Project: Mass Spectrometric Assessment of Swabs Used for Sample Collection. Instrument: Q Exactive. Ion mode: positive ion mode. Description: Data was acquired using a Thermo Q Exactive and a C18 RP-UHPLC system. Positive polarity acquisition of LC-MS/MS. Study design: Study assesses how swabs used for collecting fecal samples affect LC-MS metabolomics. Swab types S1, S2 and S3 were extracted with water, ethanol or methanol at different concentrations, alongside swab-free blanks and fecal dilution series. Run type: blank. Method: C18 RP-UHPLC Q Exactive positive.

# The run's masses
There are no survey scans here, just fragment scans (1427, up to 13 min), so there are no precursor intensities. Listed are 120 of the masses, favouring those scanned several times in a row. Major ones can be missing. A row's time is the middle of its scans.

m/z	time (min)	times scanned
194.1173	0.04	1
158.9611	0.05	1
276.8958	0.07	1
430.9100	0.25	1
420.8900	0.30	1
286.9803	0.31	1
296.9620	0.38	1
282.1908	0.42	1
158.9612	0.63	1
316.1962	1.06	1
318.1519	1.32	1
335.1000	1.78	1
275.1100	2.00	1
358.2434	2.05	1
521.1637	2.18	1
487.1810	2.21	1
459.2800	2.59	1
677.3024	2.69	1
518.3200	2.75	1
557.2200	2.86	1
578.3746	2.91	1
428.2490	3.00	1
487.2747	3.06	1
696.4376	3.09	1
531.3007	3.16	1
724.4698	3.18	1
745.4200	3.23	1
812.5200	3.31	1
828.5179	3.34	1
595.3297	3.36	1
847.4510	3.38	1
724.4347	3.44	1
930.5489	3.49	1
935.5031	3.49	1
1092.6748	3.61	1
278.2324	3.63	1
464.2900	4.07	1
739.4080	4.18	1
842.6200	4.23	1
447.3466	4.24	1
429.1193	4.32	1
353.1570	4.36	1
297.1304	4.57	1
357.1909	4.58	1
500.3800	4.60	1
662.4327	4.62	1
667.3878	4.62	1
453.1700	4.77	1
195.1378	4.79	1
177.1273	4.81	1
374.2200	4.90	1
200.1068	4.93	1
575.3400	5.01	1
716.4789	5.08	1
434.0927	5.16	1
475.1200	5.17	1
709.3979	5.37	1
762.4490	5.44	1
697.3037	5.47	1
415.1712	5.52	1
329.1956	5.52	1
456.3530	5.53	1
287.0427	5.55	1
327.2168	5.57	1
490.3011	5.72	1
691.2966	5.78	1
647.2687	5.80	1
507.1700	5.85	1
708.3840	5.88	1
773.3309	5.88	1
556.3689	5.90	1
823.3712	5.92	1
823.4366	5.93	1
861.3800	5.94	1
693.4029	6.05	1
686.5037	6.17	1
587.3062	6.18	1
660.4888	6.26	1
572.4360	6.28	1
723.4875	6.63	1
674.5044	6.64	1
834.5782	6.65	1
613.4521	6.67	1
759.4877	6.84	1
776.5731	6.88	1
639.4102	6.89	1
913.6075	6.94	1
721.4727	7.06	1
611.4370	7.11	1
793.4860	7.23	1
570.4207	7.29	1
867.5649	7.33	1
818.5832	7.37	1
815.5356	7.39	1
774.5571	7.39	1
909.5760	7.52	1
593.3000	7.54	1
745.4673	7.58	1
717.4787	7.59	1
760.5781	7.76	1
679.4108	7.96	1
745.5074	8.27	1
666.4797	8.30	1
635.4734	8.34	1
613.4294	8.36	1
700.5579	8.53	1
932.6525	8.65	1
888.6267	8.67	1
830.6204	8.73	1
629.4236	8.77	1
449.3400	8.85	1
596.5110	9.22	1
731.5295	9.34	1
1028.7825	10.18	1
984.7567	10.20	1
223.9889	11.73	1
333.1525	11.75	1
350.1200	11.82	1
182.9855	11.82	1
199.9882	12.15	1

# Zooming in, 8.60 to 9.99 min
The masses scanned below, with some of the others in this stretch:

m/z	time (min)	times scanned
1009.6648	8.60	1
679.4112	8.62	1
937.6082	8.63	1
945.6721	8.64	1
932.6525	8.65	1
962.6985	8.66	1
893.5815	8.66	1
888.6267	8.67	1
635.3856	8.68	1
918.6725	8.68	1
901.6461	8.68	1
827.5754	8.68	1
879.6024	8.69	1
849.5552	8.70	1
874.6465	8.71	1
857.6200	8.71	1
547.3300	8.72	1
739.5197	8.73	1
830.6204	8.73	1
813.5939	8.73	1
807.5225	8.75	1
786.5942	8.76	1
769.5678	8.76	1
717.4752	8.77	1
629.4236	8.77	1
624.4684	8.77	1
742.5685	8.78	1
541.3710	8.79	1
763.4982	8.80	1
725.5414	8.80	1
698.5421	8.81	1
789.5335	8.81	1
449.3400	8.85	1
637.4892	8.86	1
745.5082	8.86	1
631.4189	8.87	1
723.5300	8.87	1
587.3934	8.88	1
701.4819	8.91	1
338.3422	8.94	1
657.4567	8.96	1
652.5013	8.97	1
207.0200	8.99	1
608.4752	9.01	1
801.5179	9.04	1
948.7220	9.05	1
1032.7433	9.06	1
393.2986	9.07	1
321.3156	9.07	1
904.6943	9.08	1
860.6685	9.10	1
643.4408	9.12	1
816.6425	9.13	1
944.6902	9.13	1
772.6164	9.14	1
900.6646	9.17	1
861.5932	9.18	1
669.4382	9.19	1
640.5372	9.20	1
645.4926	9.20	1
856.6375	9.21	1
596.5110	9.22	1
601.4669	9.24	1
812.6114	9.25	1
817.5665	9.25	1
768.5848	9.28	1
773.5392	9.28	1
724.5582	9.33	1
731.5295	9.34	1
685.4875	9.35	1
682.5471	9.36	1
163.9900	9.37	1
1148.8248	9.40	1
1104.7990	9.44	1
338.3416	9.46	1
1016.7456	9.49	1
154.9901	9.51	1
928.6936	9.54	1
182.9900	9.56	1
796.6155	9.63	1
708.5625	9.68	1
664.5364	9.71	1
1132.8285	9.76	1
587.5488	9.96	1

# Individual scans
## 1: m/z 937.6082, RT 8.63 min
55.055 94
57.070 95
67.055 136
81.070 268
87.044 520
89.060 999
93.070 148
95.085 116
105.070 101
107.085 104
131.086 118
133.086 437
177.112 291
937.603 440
Ion C46H90NaO17+, likely [M+Na]+ of C46H90O17; structure open. This ion alone may not settle the call.
Peak assignments: 55.055: C4H7+ | 57.070: C4H9+ | 67.055: C5H7+ | 81.070: C6H9+ | 87.044: C4H7O2+ | 89.060: C4H9O2+ | 93.070: C7H9+ | 95.085: C7H11+ | 105.070: C8H9+ | 107.085: C8H11+ | 131.086: C10H11+ | 937.603: C46H90NaO17+ (precursor)

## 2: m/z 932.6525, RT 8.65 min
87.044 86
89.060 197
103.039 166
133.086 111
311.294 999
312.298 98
Elutes with scan 1, and the two masses fit one molecule, C46H90O17, as [M+Na]+ there and [M+NH4]+ here. So this ion is probably C46H94NO17+.
Peak assignments: 87.044: C4H7O2+ | 89.060: C4H9O2+ | 103.039: C4H7O3+ | 311.294: C20H39O2+
Structure candidates for C46H90O17 [M+NH4]+, most likely first: CCCCCCCCCCCCCCCCCC(=O)OCCOCCOCCOCCOCCOCCOCCOCCOCCOCCOCCOCCOCCOCC(=O)O (in silico): 19% | other: 81%

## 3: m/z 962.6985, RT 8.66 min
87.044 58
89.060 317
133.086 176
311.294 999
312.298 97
Ion C48H100NO17+, likely [M+NH4]+ of C48H96O17; structure open.
Peak assignments: 87.044: C4H7O2+ | 89.060: C4H9O2+ | 311.294: C20H39O2+
Structure candidates for C48H96O17 [M+NH4]+, most likely first: CCCCCCCCCCCCCCCCCC(=O)OCCOCCOCCOCCOCCOCCOCCOCCOCCOCCOCCOCCOCCOCCOCCO (in silico): 20% | other: 80%

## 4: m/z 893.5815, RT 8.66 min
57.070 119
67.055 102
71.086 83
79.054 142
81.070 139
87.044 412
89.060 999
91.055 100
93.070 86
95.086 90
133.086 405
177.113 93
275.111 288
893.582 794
[M+Na]+ of C44H86O16; a weak lead is CCCCCCCCCCCCCCCCCC(=O)OCCOCCOCCOCCOCCOCCOCCOCCOCCOCCOCCOCCOCC(=O)O or something close to it. This ion alone may not settle the call.
Peak assignments: 57.070: C4H9+ | 67.055: C5H7+ | 71.086: C5H11+ | 79.054: C6H7+ | 81.070: C6H9+ | 87.044: C4H7O2+ | 89.060: C4H9O2+ | 91.055: C7H7+ | 93.070: C7H9+ | 95.086: C7H11+ | 275.111: C10H20NaO7+ | 893.582: C44H86NaO16+ (precursor)

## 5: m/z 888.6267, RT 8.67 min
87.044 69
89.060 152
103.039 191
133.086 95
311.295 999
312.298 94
Elutes with scan 4, and the two masses fit one molecule, C44H86O16, as [M+Na]+ there and [M+NH4]+ here. [M+NH4]+ of C44H86O16; a weak lead is CCCCCCCCCCCCCCCCCC(=O)OCCOCCOCCOCCOCCOCCOCCOCCOCCOCCOCCOCCOCC(=O)O or something close to it.
Peak assignments: 87.044: C4H7O2+ | 89.060: C4H9O2+ | 103.039: C4H7O3+ | 311.295: C20H39O2+

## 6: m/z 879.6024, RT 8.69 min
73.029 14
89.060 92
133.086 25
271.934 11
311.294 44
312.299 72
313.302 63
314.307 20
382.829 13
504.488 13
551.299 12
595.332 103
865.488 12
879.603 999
Ion C44H88NaO15+, likely [M+Na]+ of C44H88O15; structure open. This ion alone may not settle the call.
Peak assignments: 73.029: C3H5O2+ | 89.060: C4H9O2+ | 311.294: C20H39O2+ | 595.332: C26H52NaO13+ | 879.603: C44H88NaO15+ (precursor)

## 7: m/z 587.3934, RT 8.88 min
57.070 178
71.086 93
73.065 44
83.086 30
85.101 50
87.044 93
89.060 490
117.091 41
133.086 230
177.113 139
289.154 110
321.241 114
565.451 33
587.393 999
Ranked ion formulas (unconfirmed): C35H55O7+ 0.70. Under C35H55O7+: peaks explained: 321.241 C20H33O3+, 117.091 C6H13O2+, 87.044 C4H7O2+, 85.101 C6H13+, 83.086 C6H11+, 73.065 C4H9O+, 71.086 C5H11+, 57.070 C4H9+. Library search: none.

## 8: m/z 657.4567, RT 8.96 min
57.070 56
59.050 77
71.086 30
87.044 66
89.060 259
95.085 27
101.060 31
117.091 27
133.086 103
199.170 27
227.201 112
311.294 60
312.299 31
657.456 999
Ion C34H66NaO10+, likely [M+Na]+ of C34H66O10; structure open. This ion alone may not settle the call.
Peak assignments: 57.070: C4H9+ | 59.050: C3H7O+ | 71.086: C5H11+ | 87.044: C4H7O2+ | 95.085: C7H11+ | 101.060: C5H9O2+ | 117.091: C6H13O2+ | 199.170: C12H23O2+ | 227.201: C14H27O2+ | 311.294: C20H39O2+ | 657.456: C34H66NaO10+ (precursor)

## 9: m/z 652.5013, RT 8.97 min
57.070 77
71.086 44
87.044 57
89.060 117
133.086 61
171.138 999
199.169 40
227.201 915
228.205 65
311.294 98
Appears at about the same time as scan 8, and together they fit one molecule, C34H66O10, as [M+Na]+ there and [M+NH4]+ here. [M+NH4]+ of C34H66O10; a weak lead is CCCCCCCCCCCC(=O)OCCOCCOCCOCCOCCOCCOCCOC(=O)CCCCCCC or something close to it.
Peak assignments: 57.070: C4H9+ | 71.086: C5H11+ | 87.044: C4H7O2+ | 171.138: C10H19O2+ | 199.169: C12H23O2+ | 227.201: C14H27O2+ | 311.294: C20H39O2+

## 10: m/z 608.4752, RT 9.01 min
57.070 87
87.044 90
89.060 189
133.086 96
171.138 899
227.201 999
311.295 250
[M+NH4]+ of C32H62O9; a weak lead is CCCCCCCCCCCC(=O)OCCOCCOCCOCCOCCOCCOC(=O)CCCCCCC or something close to it.
Peak assignments: 57.070: C4H9+ | 87.044: C4H7O2+ | 171.138: C10H19O2+ | 227.201: C14H27O2+ | 311.295: C20H39O2+

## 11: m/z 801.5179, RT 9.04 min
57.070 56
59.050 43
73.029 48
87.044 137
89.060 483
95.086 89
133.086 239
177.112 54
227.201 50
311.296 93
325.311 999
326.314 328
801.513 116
Fragments with one fitting formula: 95.086 C7H11+, 89.060 C4H9O2+, 87.044 C4H7O2+, 57.070 C4H9+. Formula: undetermined. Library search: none.

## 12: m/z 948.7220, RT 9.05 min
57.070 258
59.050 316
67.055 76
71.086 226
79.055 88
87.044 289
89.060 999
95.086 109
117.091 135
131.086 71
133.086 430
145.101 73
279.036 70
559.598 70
Ion C48H102NO16+, likely [M+NH4]+ of C48H98O16; structure open. Class: Organooxygen compounds.
Peak assignments: 57.070: C4H9+ | 59.050: C3H7O+ | 67.055: C5H7+ | 71.086: C5H11+ | 79.055: C6H7+ | 87.044: C4H7O2+ | 89.060: C4H9O2+ | 95.086: C7H11+ | 117.091: C6H13O2+ | 131.086: C10H11+ | 145.101: C11H13+ | 279.036: C9H11O10+
Structure candidates for C48H98O16 [M+NH4]+, most likely first: CCCCCCCCCCCCCCCCCCOCCOCCOCCOCCOCCOCCOCCOCCOCCOCCOCCOCCOCCOCCOCCO: 48% | other: 52%

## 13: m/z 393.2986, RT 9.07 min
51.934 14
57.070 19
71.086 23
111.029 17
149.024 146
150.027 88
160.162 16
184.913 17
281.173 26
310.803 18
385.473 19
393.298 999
Ion formula C22H42NaO4+; adduct and structure open.

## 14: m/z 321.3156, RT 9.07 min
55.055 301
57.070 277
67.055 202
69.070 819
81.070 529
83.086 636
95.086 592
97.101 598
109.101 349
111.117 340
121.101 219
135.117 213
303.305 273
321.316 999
Ion formula C22H41O+; adduct and structure open. Class: Fatty Acyls.
Peak assignments: 55.055: C4H7+ | 57.070: C4H9+ | 67.055: C5H7+ | 69.070: C5H9+ | 81.070: C6H9+ | 83.086: C6H11+ | 95.086: C7H11+ | 97.101: C7H13+ | 109.101: C8H13+ | 111.117: C8H15+ | 121.101: C9H13+ | 135.117: C10H15+ | 303.305: C22H39+ (loss of H2O) | 321.316: C22H41O+ (precursor)

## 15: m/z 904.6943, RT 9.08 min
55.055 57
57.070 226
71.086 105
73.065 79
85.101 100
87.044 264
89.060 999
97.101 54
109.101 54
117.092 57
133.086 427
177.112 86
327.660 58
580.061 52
Ion C46H98NO15+, likely [M+NH4]+ of C46H94O15; structure open.
Peak assignments: 55.055: C4H7+ | 57.070: C4H9+ | 71.086: C5H11+ | 73.065: C4H9O+ | 85.101: C6H13+ | 87.044: C4H7O2+ | 89.060: C4H9O2+ | 97.101: C7H13+ | 109.101: C8H13+ | 117.092: C6H13O2+
Structure candidates for C46H94O15 [M+NH4]+, most likely first: CCCCCCCCCCCCCCCCCCOCCOCCOCCOCCOCCOCCOCCOCCOCCOCCOCCOCCOCCOCCO: 49% | other: 51%

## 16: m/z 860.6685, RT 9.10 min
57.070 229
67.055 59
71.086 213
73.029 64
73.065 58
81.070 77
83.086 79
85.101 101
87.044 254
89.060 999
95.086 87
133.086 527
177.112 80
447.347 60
[M+NH4]+ of C44H90O14; a weak lead is CCCCCCCCCCCCCCCCCCOCCOCCOCCOCCOCCOCCOCCOCCOCCOCCOCCOCCOCCO or something close to it. Class: Organooxygen compounds.
Peak assignments: 57.070: C4H9+ | 67.055: C5H7+ | 71.086: C5H11+ | 73.029: C3H5O2+ | 73.065: C4H9O+ | 81.070: C6H9+ | 83.086: C6H11+ | 85.101: C6H13+ | 87.044: C4H7O2+ | 89.060: C4H9O2+ | 95.086: C7H11+ | 447.347: C28H47O4+

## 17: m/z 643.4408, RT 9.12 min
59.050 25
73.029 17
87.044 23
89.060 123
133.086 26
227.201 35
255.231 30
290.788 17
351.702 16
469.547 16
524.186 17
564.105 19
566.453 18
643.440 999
Fragments with one fitting formula: 89.060 C4H9O2+, 87.044 C4H7O2+, 73.029 C3H5O2+, 59.050 C3H7O+. Ranked ion formulas (unconfirmed): C35H63O10+ 0.22. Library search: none.

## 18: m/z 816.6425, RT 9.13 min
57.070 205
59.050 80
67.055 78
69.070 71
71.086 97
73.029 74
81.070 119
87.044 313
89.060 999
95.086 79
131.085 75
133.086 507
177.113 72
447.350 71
Ion C42H90NO13+, likely [M+NH4]+ of C42H86O13; structure open. Class: Organooxygen compounds.
Peak assignments: 57.070: C4H9+ | 59.050: C3H7O+ | 67.055: C5H7+ | 69.070: C5H9+ | 71.086: C5H11+ | 73.029: C3H5O2+ | 81.070: C6H9+ | 87.044: C4H7O2+ | 89.060: C4H9O2+ | 95.086: C7H11+ | 131.085: C10H11+
Structure candidates for C42H86O13 [M+NH4]+, most likely first: CCCCCCCCCCCCCCCCCCOCCOCCOCCOCCOCCOCCOCCOCCOCCOCCOCCOCCO: 49% | other: 51%

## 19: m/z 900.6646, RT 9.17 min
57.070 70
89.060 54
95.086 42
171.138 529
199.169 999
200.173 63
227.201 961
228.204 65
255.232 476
Ion C46H94NO15+, likely [M+NH4]+ of C46H90O15; structure open.
Peak assignments: 57.070: C4H9+ | 89.060: C4H9O2+ | 95.086: C7H11+ | 171.138: C10H19O2+ | 199.169: C12H23O2+ | 227.201: C14H27O2+ | 255.232: C16H31O2+
Structure candidates for C46H90O15 [M+NH4]+, most likely first: CCCCCCCCCCCC(=O)OCCOCCOCCOCCOCCOCCOCCOCCOCCOCCOCCOCCOC(=O)CCCCCCCCC: 48% | CCCCCCCCCCCCCC(=O)OCCOCCOCCOCCOCCOCCOCCOCCOCCOCCOCCOCCOC(=O)CCCCCCC (in silico): 8% | other: 44%

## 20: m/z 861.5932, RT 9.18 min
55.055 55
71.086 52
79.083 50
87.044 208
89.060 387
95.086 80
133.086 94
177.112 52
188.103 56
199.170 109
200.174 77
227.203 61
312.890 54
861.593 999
Ion C44H86NaO14+, likely [M+Na]+ of C44H86O14; structure open. This ion alone may not settle the call.
Peak assignments: 55.055: C4H7+ | 71.086: C5H11+ | 87.044: C4H7O2+ | 89.060: C4H9O2+ | 95.086: C7H11+ | 199.170: C12H23O2+ | 861.593: C44H86NaO14+ (precursor)

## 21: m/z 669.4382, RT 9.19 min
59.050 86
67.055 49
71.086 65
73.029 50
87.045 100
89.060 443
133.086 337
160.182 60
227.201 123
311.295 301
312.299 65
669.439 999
Fragments with one fitting formula: 160.182 C8H22N3+, 89.060 C4H9O2+, 87.045 C4H7O2+, 73.029 C3H5O2+, 71.086 C5H11+, 67.055 C5H7+, 59.050 C3H7O+. Formula: undetermined. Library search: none.

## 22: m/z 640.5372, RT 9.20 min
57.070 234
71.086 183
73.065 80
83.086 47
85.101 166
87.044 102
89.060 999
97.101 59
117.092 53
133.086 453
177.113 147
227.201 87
[M+NH4]+ of C34H70O9; a weak lead is CCCCCCCCCCCCCCCCCCOCCOCCOCCOCCOCCOCCOCCOCCO or something close to it.
Peak assignments: 57.070: C4H9+ | 71.086: C5H11+ | 73.065: C4H9O+ | 83.086: C6H11+ | 85.101: C6H13+ | 87.044: C4H7O2+ | 97.101: C7H13+ | 117.092: C6H13O2+ | 227.201: C14H27O2+

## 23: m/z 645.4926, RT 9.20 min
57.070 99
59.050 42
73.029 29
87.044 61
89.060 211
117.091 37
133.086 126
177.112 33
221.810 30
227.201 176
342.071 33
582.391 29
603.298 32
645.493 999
Comes out with scan 22, and together they fit one molecule, C34H70O9, as [M+NH4]+ there and [M+Na]+ here. [M+Na]+ of C34H70O9; a weak lead is CCCCCCCCCCCCCCCCCCOCCOCCOCCOCCOCCOCCOCCOCCO or something close to it. This ion alone may not settle the call.
Peak assignments: 57.070: C4H9+ | 59.050: C3H7O+ | 73.029: C3H5O2+ | 87.044: C4H7O2+ | 117.091: C6H13O2+ | 227.201: C14H27O2+ | 645.493: C34H70NaO9+ (precursor)

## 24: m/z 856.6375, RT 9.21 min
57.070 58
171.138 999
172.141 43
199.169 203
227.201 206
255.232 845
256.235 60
Elutes with scan 20, and together they fit one molecule, C44H86O14, as [M+Na]+ there and [M+NH4]+ here. So this ion is probably C44H90NO14+.
Peak assignments: 57.070: C4H9+ | 171.138: C10H19O2+ | 199.169: C12H23O2+ | 227.201: C14H27O2+ | 255.232: C16H31O2+
Structure candidates for C44H86O14 [M+NH4]+, most likely first: CCCCCCCCCCCC(=O)OCCOCCOCCOCCOCCOCCOCCOCCOCCOCCOCCOC(=O)CCCCCCCCC: 25% | CCCCCCCCCCCCCC(=O)OCCOCCOCCOCCOCCOCCOCCOCCOCCOCCOCCOC(=O)CCCCCCC (in silico): 16% | other: 59%

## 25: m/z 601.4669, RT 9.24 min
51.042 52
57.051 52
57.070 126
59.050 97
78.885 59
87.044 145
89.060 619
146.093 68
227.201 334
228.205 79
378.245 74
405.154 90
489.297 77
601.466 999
Ion C32H66NaO8+, likely [M+Na]+ of C32H66O8; structure open. This ion alone may not settle the call.
Peak assignments: 57.070: C4H9+ | 59.050: C3H7O+ | 87.044: C4H7O2+ | 227.201: C14H27O2+ | 601.466: C32H66NaO8+ (precursor)

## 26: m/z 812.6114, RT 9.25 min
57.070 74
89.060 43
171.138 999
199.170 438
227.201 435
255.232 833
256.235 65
Ion C42H86NO13+, likely [M+NH4]+ of C42H82O13; structure open.
Peak assignments: 57.070: C4H9+ | 89.060: C4H9O2+ | 171.138: C10H19O2+ | 199.170: C12H23O2+ | 227.201: C14H27O2+ | 255.232: C16H31O2+
Structure candidates for C42H82O13 [M+NH4]+, most likely first: CCCCCCCCCCCC(=O)OCCOCCOCCOCCOCCOCCOCCOCCOCCOCCOC(=O)CCCCCCCCC: 32% | CCCCCCCCCCCCCC(=O)OCCOCCOCCOCCOCCOCCOCCOCCOCCOCCOC(=O)CCCCCCC (in silico): 9% | other: 59%

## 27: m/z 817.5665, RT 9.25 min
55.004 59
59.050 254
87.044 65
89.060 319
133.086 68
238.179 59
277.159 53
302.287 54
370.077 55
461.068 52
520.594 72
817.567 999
Elutes with scan 26, and the two masses fit one molecule, C42H82O13, as [M+NH4]+ there and [M+Na]+ here. So this ion is probably C42H82NaO13+.
Peak assignments: 59.050: C3H7O+ | 87.044: C4H7O2+ | 89.060: C4H9O2+ | 817.567: C42H82NaO13+ (precursor)

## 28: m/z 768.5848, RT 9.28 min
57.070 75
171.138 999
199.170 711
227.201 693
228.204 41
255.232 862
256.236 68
Ion C40H82NO12+, likely [M+NH4]+ of C40H78O12; structure open.
Peak assignments: 57.070: C4H9+ | 171.138: C10H19O2+ | 199.170: C12H23O2+ | 227.201: C14H27O2+ | 255.232: C16H31O2+
Structure candidates for C40H78O12 [M+NH4]+, most likely first: CCCCCCCCCCCC(=O)OCCOCCOCCOCCOCCOCCOCCOCCOCCOC(=O)CCCCCCCCC: 44% | CCCCCCCCCCCCCC(=O)OCCOCCOCCOCCOCCOCCOCCOCCOCCOC(=O)CCCCCCC (in silico): 8% | other: 48%

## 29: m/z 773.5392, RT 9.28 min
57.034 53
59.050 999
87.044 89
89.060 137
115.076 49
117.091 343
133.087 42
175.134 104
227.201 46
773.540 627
Appears at about the same time as scan 28, and the two masses fit one molecule, C40H78O12, as [M+NH4]+ there and [M+Na]+ here. [M+Na]+ of C40H78O12; a weak lead is CCCCCCCCCCCC(=O)OCCOCCOCCOCCOCCOCCOCCOCCOCCOC(=O)CCCCCCCCC or something close to it. Class: Glycerolipids. This ion alone may not settle the call.
Peak assignments: 57.034: C3H5O+ | 59.050: C3H7O+ | 87.044: C4H7O2+ | 89.060: C4H9O2+ | 115.076: C6H11O2+ | 117.091: C6H13O2+ | 175.134: C9H19O3+ | 227.201: C14H27O2+ | 773.540: C40H78NaO12+ (precursor)

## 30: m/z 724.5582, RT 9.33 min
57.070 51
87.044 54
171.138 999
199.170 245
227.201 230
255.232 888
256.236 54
Ion C38H78NO11+, likely [M+NH4]+ of C38H74O11; structure open. Class: Glycerolipids.
Peak assignments: 57.070: C4H9+ | 87.044: C4H7O2+ | 171.138: C10H19O2+ | 199.170: C12H23O2+ | 227.201: C14H27O2+ | 255.232: C16H31O2+
Structure candidates for C38H74O11 [M+NH4]+, most likely first: CCCCCCCCCCCCCC(=O)OCCOCCOCCOCCOCCOCCOCCOCCOC(=O)CCCCCCC (in silico): 18% | CCCCCCCCCCCC(=O)OCCOCCOCCOCCOCCOCCOCCOCCOC(=O)CCCCCCCCC: 4% | other: 78%

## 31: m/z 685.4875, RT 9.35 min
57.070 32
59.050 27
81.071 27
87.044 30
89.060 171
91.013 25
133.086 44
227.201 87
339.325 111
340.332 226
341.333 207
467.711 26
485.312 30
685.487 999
Fragments with one fitting formula: 89.060 C4H9O2+, 87.044 C4H7O2+, 81.071 C6H9+, 59.050 C3H7O+, 57.070 C4H9+. Formula: undetermined. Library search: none.

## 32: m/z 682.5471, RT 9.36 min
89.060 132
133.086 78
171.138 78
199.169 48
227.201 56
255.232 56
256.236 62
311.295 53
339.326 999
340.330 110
Ion C36H76NO10+, likely [M+NH4]+ of C36H72O10; structure open.
Peak assignments: 171.138: C10H19O2+ | 199.169: C12H23O2+ | 227.201: C14H27O2+ | 255.232: C16H31O2+ | 311.295: C20H39O2+ | 339.326: C22H43O2+
Structure candidates for C36H72O10 [M+NH4]+, most likely first: CCCCCCCCCCCCCCCCCCCC(=O)OCCOCCOCCOCCOCCOCCOCCOCCO (in silico): 18% | CCCCCCCCC=CCCCCCCCCOCCOCCOCCOCCOCCOCCOCCOCCOCCO: 5% | other: 77%

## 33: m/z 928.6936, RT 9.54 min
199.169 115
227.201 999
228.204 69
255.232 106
[M+NH4]+ of C48H94O15; a weak lead is CCCCCCCCCCCC(=O)OCCOCCOCCOCCOCCOCCOCCOCCOCCOCCOCCOCCOC(=O)CCCCCCCCCCC or something close to it.
Peak assignments: 199.169: C12H23O2+ | 227.201: C14H27O2+ | 255.232: C16H31O2+

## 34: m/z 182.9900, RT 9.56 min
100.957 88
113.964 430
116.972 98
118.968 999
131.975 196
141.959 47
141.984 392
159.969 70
Reads as inorganic or metal-containing ion.

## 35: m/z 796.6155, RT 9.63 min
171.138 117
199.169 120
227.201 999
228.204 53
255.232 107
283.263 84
Ion C42H86NO12+, likely [M+NH4]+ of C42H82O12; structure open.
Peak assignments: 171.138: C10H19O2+ | 199.169: C12H23O2+ | 227.201: C14H27O2+ | 255.232: C16H31O2+ | 283.263: C18H35O2+
Structure candidates for C42H82O12 [M+NH4]+, most likely first: CCCCCCCCCCCCCCCC(=O)OCCOCCOCCOCCOCCOCCOCCOCCOCCOC(=O)CCCCCCC: 30% | CCCCCCCCCCCC(=O)OCCOCCOCCOCCOCCOCCOCCOCCOCCOC(=O)CCCCCCCCCCC: 26% | CCCCCCCCCCCCCCCC(=O)OCCOCCOCCOCCOCCOCCOCCOCCOCCOC(=O)C(CC)CCCC: 4% | other: 40%

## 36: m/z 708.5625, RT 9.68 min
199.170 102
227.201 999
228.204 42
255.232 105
Ion C38H78NO10+, likely [M+NH4]+ of C38H74O10; structure open.
Peak assignments: 199.170: C12H23O2+ | 227.201: C14H27O2+ | 255.232: C16H31O2+
Structure candidates for C38H74O10 [M+NH4]+, most likely first: CCCCCCCCCCCC(=O)OCCOCCOCCOCCOCCOCCOCCOC(=O)CCCCCCCCCCC: 48% | other: 52%

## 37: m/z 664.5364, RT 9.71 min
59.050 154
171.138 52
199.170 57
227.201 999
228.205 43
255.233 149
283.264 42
Ion C36H74NO9+, likely [M+NH4]+ of C36H70O9; structure open.
Peak assignments: 59.050: C3H7O+ | 171.138: C10H19O2+ | 199.170: C12H23O2+ | 227.201: C14H27O2+ | 255.233: C16H31O2+ | 283.264: C18H35O2+

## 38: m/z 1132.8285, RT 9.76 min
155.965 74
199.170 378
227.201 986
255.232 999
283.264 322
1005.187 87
Ion formula probably C58H118NO19+.
Peak assignments: 199.170: C12H23O2+ | 227.201: C14H27O2+ | 255.232: C16H31O2+ | 283.264: C18H35O2+
Structure candidates for C58H114O19 [M+NH4]+, most likely first: CCCCCCCCCCCCCC(=O)OCCOCCOCCOCCOCCOCCOCCOCCOCCOCCOCCOCCOCCOCCOCCOCCOC(=O)CCCCCCCCCCC (in silico): 16% | other: 84%

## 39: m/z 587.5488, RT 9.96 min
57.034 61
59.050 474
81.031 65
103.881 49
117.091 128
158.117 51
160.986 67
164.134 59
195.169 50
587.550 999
Fragments with one fitting formula: 59.050 C3H7O+, 57.034 C3H5O+. Ranked ion formulas (unconfirmed): C38H71N2O2+ 0.21. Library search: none.

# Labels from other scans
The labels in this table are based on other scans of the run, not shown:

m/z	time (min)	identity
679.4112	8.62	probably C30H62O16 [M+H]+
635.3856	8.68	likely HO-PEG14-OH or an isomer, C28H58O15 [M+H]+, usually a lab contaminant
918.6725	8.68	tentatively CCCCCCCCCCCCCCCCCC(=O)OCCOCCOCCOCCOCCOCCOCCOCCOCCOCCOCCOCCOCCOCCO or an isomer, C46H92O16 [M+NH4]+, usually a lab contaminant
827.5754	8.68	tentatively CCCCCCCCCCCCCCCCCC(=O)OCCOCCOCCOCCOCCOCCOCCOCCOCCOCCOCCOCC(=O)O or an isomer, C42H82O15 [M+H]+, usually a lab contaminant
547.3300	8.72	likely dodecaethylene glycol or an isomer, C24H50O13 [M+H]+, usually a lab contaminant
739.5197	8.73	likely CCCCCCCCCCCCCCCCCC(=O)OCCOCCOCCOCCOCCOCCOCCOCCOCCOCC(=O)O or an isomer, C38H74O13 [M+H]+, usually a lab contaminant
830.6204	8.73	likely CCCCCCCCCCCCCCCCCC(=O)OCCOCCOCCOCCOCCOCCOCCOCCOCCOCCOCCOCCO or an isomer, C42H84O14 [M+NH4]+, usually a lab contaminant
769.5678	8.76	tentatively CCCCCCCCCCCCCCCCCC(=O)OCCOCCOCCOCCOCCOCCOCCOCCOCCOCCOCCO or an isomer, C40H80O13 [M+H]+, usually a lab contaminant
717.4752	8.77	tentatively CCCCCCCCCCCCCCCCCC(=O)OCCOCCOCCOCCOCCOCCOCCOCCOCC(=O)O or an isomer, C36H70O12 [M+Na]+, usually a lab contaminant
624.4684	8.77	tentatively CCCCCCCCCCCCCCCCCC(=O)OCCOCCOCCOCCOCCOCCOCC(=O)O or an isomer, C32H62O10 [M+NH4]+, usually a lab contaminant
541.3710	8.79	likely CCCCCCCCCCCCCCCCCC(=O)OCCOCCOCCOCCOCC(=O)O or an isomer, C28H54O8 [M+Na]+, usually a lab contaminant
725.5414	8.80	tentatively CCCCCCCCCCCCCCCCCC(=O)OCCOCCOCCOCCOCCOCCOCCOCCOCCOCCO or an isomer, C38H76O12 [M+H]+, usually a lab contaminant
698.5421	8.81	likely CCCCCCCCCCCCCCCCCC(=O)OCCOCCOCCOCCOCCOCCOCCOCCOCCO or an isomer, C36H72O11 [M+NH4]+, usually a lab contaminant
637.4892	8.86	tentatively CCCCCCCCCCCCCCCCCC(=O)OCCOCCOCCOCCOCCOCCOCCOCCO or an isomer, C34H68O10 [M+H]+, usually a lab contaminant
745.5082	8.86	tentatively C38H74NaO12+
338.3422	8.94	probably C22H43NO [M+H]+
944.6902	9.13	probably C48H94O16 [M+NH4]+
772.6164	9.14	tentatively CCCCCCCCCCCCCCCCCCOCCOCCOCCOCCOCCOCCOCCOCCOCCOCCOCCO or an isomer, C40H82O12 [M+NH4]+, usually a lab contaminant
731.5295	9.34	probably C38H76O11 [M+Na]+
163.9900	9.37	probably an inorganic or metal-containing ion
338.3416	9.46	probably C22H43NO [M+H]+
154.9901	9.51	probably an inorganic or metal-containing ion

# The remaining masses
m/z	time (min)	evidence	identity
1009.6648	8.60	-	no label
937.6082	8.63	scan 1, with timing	probably [M+Na]+ of the molecule that gives 932.6525 (C46H90O17)
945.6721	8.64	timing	probably [M+H]+ of the molecule that gives 962.6985 (C48H96O17), in a PEG-type series, so probably a contaminant
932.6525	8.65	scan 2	probably C46H90O17 [M+NH4]+
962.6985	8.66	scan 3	probably C48H96O17 [M+NH4]+, in a PEG-type series, so probably a contaminant
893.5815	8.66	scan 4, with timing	probably [M+Na]+ of the molecule that gives 888.6267 (C44H86O16), usually a lab contaminant
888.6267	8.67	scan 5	tentatively CCCCCCCCCCCCCCCCCC(=O)OCCOCCOCCOCCOCCOCCOCCOCCOCCOCCOCCOCCOCC(=O)O or an isomer, C44H86O16 [M+NH4]+, usually a lab contaminant
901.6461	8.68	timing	probably [M+H]+ of the molecule that gives 918.6725 (C46H92O16), usually a lab contaminant
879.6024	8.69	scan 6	probably C44H88O15 [M+Na]+
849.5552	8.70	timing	probably [M+Na]+ of the molecule that gives 827.5754 (C42H82O15), usually a lab contaminant
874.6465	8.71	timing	probably [M+NH4]+ of the molecule that gives 879.6024 (C44H88O15)
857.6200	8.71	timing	probably [M+H]+ of the molecule that gives 879.6024 (C44H88O15)
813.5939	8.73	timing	probably [M+H]+ of the molecule that gives 830.6204 (C42H84O14), usually a lab contaminant
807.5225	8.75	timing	probably [M+K]+ of the molecule that gives 769.5678 (C40H80O13), usually a lab contaminant
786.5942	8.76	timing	probably [M+NH4]+ of the molecule that gives 769.5678 (C40H80O13), usually a lab contaminant
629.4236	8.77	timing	probably [M+Na]+ of the molecule that gives 624.4684 (C32H62O10), usually a lab contaminant
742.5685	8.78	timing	probably [M+NH4]+ of the molecule that gives 725.5414 (C38H76O12), usually a lab contaminant
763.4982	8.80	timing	probably [M+K]+ of the molecule that gives 725.5414 (C38H76O12), usually a lab contaminant
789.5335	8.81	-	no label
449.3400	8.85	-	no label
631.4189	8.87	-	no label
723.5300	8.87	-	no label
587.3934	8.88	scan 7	no label
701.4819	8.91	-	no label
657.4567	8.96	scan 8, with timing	probably [M+Na]+ of the molecule that gives 652.5013 (C34H66O10), usually a lab contaminant
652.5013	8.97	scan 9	tentatively CCCCCCCCCCCC(=O)OCCOCCOCCOCCOCCOCCOCCOC(=O)CCCCCCC or an isomer, C34H66O10 [M+NH4]+, usually a lab contaminant
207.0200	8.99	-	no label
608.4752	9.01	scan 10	tentatively CCCCCCCCCCCC(=O)OCCOCCOCCOCCOCCOCCOC(=O)CCCCCCC or an isomer, C32H62O9 [M+NH4]+, usually a lab contaminant
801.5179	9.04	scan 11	no label
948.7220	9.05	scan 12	probably C48H98O16 [M+NH4]+
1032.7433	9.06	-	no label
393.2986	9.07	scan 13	probably C22H42NaO4+
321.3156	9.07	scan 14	C22H41O+
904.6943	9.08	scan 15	probably C46H94O15 [M+NH4]+
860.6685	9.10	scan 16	tentatively CCCCCCCCCCCCCCCCCCOCCOCCOCCOCCOCCOCCOCCOCCOCCOCCOCCOCCOCCO or an isomer, C44H90O14 [M+NH4]+, usually a lab contaminant
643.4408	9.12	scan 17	no label
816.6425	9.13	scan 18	probably C42H86O13 [M+NH4]+
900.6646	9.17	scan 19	probably C46H90O15 [M+NH4]+
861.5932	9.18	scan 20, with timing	probably [M+Na]+ of the molecule that gives 856.6375 (C44H86O14)
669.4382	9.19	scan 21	no label
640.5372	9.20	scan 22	tentatively CCCCCCCCCCCCCCCCCCOCCOCCOCCOCCOCCOCCOCCOCCO or an isomer, C34H70O9 [M+NH4]+, usually a lab contaminant
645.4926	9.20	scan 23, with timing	probably [M+Na]+ of the molecule that gives 640.5372 (tentatively CCCCCCCCCCCCCCCCCCOCCOCCOCCOCCOCCOCCOCCOCCO or an isomer), usually a lab contaminant
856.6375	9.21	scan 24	probably C44H86O14 [M+NH4]+
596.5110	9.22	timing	probably [M+NH4]+ of the molecule that gives 601.4669 (C32H66O8)
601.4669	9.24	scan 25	probably C32H66O8 [M+Na]+
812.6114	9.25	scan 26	probably C42H82O13 [M+NH4]+
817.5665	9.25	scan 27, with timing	probably [M+Na]+ of the molecule that gives 812.6114 (C42H82O13)
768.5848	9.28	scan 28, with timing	probably [M+NH4]+ of the molecule that gives 773.5392 (C40H78O12), usually a lab contaminant
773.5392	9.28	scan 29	tentatively CCCCCCCCCCCC(=O)OCCOCCOCCOCCOCCOCCOCCOCCOCCOC(=O)CCCCCCCCC or an isomer, C40H78O12 [M+Na]+, usually a lab contaminant
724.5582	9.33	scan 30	probably C38H74O11 [M+NH4]+
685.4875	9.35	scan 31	no label
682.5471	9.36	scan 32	probably C36H72O10 [M+NH4]+
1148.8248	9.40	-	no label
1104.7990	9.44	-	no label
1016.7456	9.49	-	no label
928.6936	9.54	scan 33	tentatively CCCCCCCCCCCC(=O)OCCOCCOCCOCCOCCOCCOCCOCCOCCOCCOCCOCCOC(=O)CCCCCCCCCCC or an isomer, C48H94O15 [M+NH4]+, usually a lab contaminant
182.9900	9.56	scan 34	probably an inorganic or metal-containing ion
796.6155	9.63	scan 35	probably C42H82O12 [M+NH4]+
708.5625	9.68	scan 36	probably C38H74O10 [M+NH4]+
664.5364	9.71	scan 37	probably C36H70O9 [M+NH4]+
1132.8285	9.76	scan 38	tentatively C58H118NO19+
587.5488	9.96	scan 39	no label

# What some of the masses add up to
- At 8.65 min, 2 masses probably come from one molecule, C46H90O17: 932.6525 [M+NH4]+ and 937.6082 [M+Na]+.
- At 8.66 min, 2 masses probably come from one molecule, C48H96O17, in a PEG-type series, so probably a contaminant: 962.6985 [M+NH4]+ and 945.6721 [M+H]+.
- At 8.67 min, 2 masses probably come from one molecule, tentatively CCCCCCCCCCCCCCCCCC(=O)OCCOCCOCCOCCOCCOCCOCCOCCOCCOCCOCCOCCOCC(=O)O or an isomer (C44H86O16), usually a lab contaminant: 888.6267 [M+NH4]+ and 893.5815 [M+Na]+.
- At 8.68 min, 2 masses probably come from one molecule, tentatively CCCCCCCCCCCCCCCCCC(=O)OCCOCCOCCOCCOCCOCCOCCOCCOCCOCCOCCOCCOCCOCCO or an isomer (C46H92O16), usually a lab contaminant: 918.6725 [M+NH4]+ and 901.6461 [M+H]+.
- At 8.68 min, 2 masses probably come from one molecule, tentatively CCCCCCCCCCCCCCCCCC(=O)OCCOCCOCCOCCOCCOCCOCCOCCOCCOCCOCCOCC(=O)O or an isomer (C42H82O15), usually a lab contaminant: 827.5754 [M+H]+ and 849.5552 [M+Na]+.
- At 8.69 min, 3 masses probably come from one molecule, C44H88O15: 879.6024 [M+Na]+, 857.6200 [M+H]+ and 874.6465 [M+NH4]+.
- At 8.73 min, 2 masses probably come from one molecule, likely CCCCCCCCCCCCCCCCCC(=O)OCCOCCOCCOCCOCCOCCOCCOCCOCCOCCOCCOCCO or an isomer (C42H84O14), usually a lab contaminant: 830.6204 [M+NH4]+ and 813.5939 [M+H]+.
- At 8.76 min, 3 masses probably come from one molecule, tentatively CCCCCCCCCCCCCCCCCC(=O)OCCOCCOCCOCCOCCOCCOCCOCCOCCOCCOCCO or an isomer (C40H80O13), usually a lab contaminant: 769.5678 [M+H]+, 786.5942 [M+NH4]+ and 807.5225 [M+K]+.
- At 8.77 min, 2 masses probably come from one molecule, tentatively CCCCCCCCCCCCCCCCCC(=O)OCCOCCOCCOCCOCCOCCOCC(=O)O or an isomer (C32H62O10), usually a lab contaminant: 624.4684 [M+NH4]+ and 629.4236 [M+Na]+.
- At 8.80 min, 3 masses probably come from one molecule, tentatively CCCCCCCCCCCCCCCCCC(=O)OCCOCCOCCOCCOCCOCCOCCOCCOCCOCCO or an isomer (C38H76O12), usually a lab contaminant: 725.5414 [M+H]+, 742.5685 [M+NH4]+ and 763.4982 [M+K]+.
- At 8.97 min, 2 masses probably come from one molecule, tentatively CCCCCCCCCCCC(=O)OCCOCCOCCOCCOCCOCCOCCOC(=O)CCCCCCC or an isomer (C34H66O10), usually a lab contaminant: 652.5013 [M+NH4]+ and 657.4567 [M+Na]+.
- At 9.20 min, 2 masses probably come from one molecule, tentatively CCCCCCCCCCCCCCCCCCOCCOCCOCCOCCOCCOCCOCCOCCO or an isomer (C34H70O9), usually a lab contaminant: 640.5372 [M+NH4]+ and 645.4926 [M+Na]+.
- At 9.21 min, 2 masses probably come from one molecule, C44H86O14: 856.6375 [M+NH4]+ and 861.5932 [M+Na]+.
- At 9.24 min, 2 masses probably come from one molecule, C32H66O8: 601.4669 [M+Na]+ and 596.5110 [M+NH4]+.
- At 9.25 min, 2 masses probably come from one molecule, C42H82O13: 812.6114 [M+NH4]+ and 817.5665 [M+Na]+.
- At 9.28 min, 2 masses probably come from one molecule, tentatively CCCCCCCCCCCC(=O)OCCOCCOCCOCCOCCOCCOCCOCCOCCOC(=O)CCCCCCCCC or an isomer (C40H78O12), usually a lab contaminant: 773.5392 [M+Na]+ and 768.5848 [M+NH4]+.